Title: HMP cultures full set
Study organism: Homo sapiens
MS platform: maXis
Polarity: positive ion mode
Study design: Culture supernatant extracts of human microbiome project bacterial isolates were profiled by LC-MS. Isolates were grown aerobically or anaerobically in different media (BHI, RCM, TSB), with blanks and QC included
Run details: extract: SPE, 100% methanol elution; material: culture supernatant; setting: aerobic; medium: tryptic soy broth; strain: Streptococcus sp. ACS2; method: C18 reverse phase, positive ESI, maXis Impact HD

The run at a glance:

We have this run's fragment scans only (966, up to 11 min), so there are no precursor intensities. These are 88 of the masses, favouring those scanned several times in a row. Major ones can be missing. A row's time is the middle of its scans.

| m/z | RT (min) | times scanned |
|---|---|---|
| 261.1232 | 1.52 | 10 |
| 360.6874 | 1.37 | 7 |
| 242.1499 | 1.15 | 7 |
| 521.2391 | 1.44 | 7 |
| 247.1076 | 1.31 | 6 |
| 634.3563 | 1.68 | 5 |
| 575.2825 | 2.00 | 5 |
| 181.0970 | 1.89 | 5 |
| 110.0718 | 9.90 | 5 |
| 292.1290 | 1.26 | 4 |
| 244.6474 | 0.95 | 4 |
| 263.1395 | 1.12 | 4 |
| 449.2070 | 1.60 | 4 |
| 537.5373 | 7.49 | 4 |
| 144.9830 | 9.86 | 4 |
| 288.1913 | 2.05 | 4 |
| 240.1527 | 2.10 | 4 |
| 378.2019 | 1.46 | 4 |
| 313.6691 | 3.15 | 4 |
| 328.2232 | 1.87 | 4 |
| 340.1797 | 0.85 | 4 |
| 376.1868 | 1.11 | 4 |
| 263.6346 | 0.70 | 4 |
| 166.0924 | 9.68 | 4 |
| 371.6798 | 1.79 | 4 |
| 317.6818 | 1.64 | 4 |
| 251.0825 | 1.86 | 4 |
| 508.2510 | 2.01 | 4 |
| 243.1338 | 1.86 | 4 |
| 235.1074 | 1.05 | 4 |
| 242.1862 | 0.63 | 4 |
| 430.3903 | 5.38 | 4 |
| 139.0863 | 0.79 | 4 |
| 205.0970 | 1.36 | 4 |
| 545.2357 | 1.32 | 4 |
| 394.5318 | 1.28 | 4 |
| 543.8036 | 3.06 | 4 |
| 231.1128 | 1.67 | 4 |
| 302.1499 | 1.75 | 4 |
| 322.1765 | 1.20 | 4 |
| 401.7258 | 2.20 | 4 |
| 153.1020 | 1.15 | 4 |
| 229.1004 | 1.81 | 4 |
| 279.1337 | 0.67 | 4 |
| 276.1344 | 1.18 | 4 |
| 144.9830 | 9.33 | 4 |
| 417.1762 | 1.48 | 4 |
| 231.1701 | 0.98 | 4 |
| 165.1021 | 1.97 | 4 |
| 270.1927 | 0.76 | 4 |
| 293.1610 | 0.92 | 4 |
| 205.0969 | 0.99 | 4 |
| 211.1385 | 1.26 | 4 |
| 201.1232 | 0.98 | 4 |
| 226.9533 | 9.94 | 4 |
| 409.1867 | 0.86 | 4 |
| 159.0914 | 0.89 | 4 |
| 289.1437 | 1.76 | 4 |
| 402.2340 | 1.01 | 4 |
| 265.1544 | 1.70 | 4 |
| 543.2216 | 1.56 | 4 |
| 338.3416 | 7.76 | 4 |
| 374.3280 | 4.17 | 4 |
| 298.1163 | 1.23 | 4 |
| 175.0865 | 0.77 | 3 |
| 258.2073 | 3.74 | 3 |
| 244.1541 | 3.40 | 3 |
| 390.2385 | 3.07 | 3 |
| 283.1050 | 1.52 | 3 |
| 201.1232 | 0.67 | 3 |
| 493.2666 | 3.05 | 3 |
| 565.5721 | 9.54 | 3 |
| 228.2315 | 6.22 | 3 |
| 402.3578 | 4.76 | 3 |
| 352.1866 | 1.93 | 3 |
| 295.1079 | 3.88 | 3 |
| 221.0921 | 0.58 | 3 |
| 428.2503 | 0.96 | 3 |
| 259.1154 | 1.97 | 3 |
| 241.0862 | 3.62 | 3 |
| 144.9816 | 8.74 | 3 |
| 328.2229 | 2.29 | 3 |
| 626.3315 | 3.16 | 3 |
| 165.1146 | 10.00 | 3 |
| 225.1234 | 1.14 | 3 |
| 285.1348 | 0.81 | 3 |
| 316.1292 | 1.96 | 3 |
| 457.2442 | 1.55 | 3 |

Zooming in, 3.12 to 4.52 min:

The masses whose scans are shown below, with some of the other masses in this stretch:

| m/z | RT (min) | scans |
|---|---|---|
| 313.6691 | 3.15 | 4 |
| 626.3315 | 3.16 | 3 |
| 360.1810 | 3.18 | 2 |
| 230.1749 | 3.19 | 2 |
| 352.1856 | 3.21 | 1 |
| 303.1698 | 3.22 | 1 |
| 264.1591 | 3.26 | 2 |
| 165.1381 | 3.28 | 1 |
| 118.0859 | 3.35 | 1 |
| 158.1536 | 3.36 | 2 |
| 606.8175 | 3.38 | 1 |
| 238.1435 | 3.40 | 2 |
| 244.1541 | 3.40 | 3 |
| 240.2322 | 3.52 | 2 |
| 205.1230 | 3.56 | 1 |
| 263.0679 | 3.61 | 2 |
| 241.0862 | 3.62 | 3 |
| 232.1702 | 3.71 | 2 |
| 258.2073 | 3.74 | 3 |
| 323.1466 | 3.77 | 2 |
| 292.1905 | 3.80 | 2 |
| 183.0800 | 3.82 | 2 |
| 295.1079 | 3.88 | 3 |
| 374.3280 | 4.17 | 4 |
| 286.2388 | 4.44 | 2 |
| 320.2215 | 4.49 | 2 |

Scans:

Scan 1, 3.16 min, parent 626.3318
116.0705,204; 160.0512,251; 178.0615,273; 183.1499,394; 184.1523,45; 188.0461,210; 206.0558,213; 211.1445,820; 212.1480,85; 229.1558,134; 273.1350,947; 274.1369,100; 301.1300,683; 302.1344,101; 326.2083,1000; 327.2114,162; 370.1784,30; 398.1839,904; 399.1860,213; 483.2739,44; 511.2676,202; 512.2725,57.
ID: Ion C31H44N7O7+, likely [M+H]+ of C31H43N7O7; structure open. Confidence 0.96. Class: Carboxylic acids and derivatives.
Peaks:
- 116.0705 C5H10NO2+
- 160.0512 C10H8O2+•
- 178.0615 C8H8N3O2+
- 188.0461 C11H8O3+•
- 206.0558 C9H8N3O3+
- 211.1445 C11H19N2O2+
- 229.1558 C14H19N3+•
- 398.1839 C22H26N2O5+•

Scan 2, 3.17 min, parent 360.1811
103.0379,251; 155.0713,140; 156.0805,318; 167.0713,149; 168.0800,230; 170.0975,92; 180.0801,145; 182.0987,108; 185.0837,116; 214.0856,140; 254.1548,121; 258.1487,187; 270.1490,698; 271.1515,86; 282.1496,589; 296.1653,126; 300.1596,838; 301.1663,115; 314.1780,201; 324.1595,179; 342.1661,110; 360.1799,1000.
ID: Ion C20H26NO5+, likely [M+H]+ of C20H25NO5; structure open. Confidence 0.96.
Peaks:
- 103.0379 C4H7O3+
- 156.0805 C11H10N+
- 168.0800 C12H10N+
- 180.0801 C13H10N+
- 185.0837 C12H11NO+•
- 214.0856 C13H12NO2+
- 258.1487 C16H20NO2+
- 270.1490 C17H20NO2+
- 282.1496 C18H20NO2+
- 296.1653 C19H22NO2+
- 300.1596 C18H22NO3+
- 301.1663 C18H23NO3+•
- 324.1595 C20H22NO3+
- 360.1799 C20H26NO5+ precursor

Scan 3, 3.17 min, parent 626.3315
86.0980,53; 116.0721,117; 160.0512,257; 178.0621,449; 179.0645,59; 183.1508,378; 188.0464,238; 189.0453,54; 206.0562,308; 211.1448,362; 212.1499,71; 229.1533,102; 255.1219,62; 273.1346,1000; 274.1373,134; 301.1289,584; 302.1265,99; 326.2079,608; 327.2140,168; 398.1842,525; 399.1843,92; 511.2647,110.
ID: Ion C31H44N7O7+, likely [M+H]+ of C31H43N7O7; structure open. Confidence 0.96. Class: Carboxylic acids and derivatives.
Peaks:
- 160.0512 C10H8O2+•
- 178.0621 C10H10O3+•
- 188.0464 C11H8O3+•
- 206.0562 C9H8N3O3+
- 229.1533 C11H21N2O3+
- 273.1346 C14H17N4O2+

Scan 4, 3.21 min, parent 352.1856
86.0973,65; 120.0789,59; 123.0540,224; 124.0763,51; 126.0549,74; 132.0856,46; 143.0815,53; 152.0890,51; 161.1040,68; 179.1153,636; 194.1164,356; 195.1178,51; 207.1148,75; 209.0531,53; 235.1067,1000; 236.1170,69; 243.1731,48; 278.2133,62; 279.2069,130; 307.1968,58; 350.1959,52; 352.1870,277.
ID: Low-mass fragments fit 126.0549 C6H8NO2+. Candidate ion formulas, none certain: C17H26N3O5+ 0.19. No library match.

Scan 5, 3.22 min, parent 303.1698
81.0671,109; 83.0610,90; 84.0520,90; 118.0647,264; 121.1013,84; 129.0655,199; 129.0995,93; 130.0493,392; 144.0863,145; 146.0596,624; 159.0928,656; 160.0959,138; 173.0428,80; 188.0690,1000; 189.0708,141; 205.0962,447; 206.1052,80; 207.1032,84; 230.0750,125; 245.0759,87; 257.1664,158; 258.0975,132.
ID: Ion C17H23N2O3+, likely [M+H]+ of C17H22N2O3; structure open. Confidence 0.98. Class: Carboxylic acids and derivatives.
Chance of each structure for C17H22N2O3 [M+H]+:
- 2-(hexanoylamino)-3-(1H-indol-3-yl)propanoic acid, CCCCCC(=O)NC(Cc1c[nH]c2ccccc12)C(=O)O (in silico) 0.05
- 3-(1H-indol-3-yl)-2-(2-methylpentanoylamino)propanoic acid, CCCC(C)C(=O)NC(Cc1c[nH]c2ccccc12)C(=O)O 0.04
- 2-(2-ethylbutanoylamino)-3-(1H-indol-3-yl)propanoic acid, CCC(CC)C(=O)NC(Cc1c[nH]c2ccccc12)C(=O)O 0.04
- 3-(1H-indol-3-yl)-2-(4-methylpentanoylamino)propanoic acid, CC(C)CCC(=O)NC(Cc1c[nH]c2ccccc12)C(=O)O (in silico) 0.03
- something else 0.84
Peaks:
- 83.0610 C4H7N2+
- 118.0647 C8H8N+
- 121.1013 C9H13+
- 129.0655 C5H9N2O2+
- 130.0493 C5H8NO3+
- 146.0596 C9H8NO+
- 188.0690 C11H10NO2+
- 205.0962 C11H13N2O2+

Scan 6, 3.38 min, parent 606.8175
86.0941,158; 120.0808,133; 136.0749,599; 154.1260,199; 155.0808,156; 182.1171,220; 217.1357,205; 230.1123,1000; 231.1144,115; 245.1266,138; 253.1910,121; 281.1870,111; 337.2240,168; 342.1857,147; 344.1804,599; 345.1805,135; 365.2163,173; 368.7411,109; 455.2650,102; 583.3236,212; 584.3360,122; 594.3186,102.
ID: Low-mass fragments fit 120.0808 C8H10N+. No confident formula. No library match.

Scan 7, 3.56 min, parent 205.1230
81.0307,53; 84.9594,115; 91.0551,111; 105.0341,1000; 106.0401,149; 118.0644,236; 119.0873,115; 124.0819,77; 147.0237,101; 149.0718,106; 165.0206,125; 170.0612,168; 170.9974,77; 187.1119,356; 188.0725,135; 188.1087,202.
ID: The ion is C13H17O2+. This scan alone may not settle the call.

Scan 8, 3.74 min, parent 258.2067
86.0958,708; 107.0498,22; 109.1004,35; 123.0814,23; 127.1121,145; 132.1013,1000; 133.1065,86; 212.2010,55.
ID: Ion C14H28NO3+, likely [M+H]+ of C14H27NO3; structure open. Confidence 1.00. Class: Carboxylic acids and derivatives.
Chance of each structure for C14H27NO3 [M+H]+:
- Leu-C8:0, CCCCCCCC(=O)NC(CC(C)C)C(=O)O 0.14
- 3-methyl-2-(octanoylamino)pentanoic acid, CCCCCCCC(=O)NC(C(=O)O)C(C)CC (in silico) 0.06
- something else 0.80
Peaks:
- 86.0958 C5H12N+
- 127.1121 C8H15O+
- 132.1013 C6H14NO2+
- 212.2010 C13H26NO+

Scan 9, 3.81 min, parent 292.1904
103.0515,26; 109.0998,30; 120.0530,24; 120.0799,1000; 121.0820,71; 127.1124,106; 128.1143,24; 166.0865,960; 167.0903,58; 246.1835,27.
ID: Phe-C8:0, C17H25NO3, [M+H]+, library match (level 2). SMILES CCCCCCCC(=O)NC(Cc1ccccc1)C(=O)O.
Peaks:
- 120.0799 C8H10N+ phenylalanine immonium
- 166.0865 C9H12NO2+
- 246.1835 C16H24NO+

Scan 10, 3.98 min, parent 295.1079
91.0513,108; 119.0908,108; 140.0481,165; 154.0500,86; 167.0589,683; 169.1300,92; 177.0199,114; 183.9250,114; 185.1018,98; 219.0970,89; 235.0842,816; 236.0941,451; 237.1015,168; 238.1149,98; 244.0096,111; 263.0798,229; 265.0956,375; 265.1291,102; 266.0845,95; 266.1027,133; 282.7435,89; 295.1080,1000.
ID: Tentative composition C17H15N2O3+. Confidence 0.59.
Peaks:
- 140.0481 C10H6N+
- 154.0500 C7H8NO3+
- 167.0589 C11H7N2+
- 236.0941 C15H12N2O+•
- 237.1015 C15H13N2O+
- 263.0798 C16H11N2O2+
- 265.0956 C16H13N2O2+
- 266.1027 C16H14N2O2+•
- 295.1080 C17H15N2O3+ precursor

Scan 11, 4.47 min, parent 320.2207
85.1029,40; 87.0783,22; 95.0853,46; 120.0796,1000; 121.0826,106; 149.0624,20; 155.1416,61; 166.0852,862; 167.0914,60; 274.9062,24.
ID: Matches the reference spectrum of Phe-C10:0. Formula C19H29NO3, ion [M+H]+, structure CCCCCCCCCC(=O)NC(Cc1ccccc1)C(=O)O.
Peaks:
- 95.0853 C7H11+
- 120.0796 C8H10N+ phenylalanine immonium
- 155.1416 C10H19O+
- 166.0852 C9H12NO2+

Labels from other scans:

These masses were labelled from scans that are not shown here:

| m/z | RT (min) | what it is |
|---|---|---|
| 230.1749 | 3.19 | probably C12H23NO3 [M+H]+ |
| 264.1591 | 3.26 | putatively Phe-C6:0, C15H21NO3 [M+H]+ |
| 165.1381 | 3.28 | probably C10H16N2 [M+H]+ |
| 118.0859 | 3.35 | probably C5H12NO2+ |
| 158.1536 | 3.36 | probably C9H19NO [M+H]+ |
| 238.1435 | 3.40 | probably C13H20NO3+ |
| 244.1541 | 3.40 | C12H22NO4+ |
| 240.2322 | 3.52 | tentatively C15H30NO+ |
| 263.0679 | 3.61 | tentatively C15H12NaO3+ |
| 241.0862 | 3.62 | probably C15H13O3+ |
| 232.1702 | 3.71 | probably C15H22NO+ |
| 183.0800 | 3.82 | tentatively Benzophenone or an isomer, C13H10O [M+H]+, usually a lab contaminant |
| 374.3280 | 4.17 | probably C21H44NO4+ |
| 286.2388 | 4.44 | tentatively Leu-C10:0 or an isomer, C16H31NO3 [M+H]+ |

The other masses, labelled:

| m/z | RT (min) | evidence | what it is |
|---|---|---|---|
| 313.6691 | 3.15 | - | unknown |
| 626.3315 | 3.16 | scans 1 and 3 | probably C31H43N7O7 [M+H]+ |
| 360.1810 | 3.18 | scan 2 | probably C20H25NO5 [M+H]+ |
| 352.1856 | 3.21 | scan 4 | unknown |
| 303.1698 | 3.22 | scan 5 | probably C17H22N2O3 [M+H]+ |
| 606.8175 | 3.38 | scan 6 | unknown |
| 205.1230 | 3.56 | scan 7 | probably C13H17O2+ |
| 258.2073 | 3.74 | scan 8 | probably C14H27NO3 [M+H]+ |
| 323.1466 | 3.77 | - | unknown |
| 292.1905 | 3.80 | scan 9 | putatively Phe-C8:0, C17H25NO3 [M+H]+ |
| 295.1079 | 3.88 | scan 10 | tentatively C17H15N2O3+ |
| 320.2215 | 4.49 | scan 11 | putatively Phe-C10:0, C19H29NO3 [M+H]+ |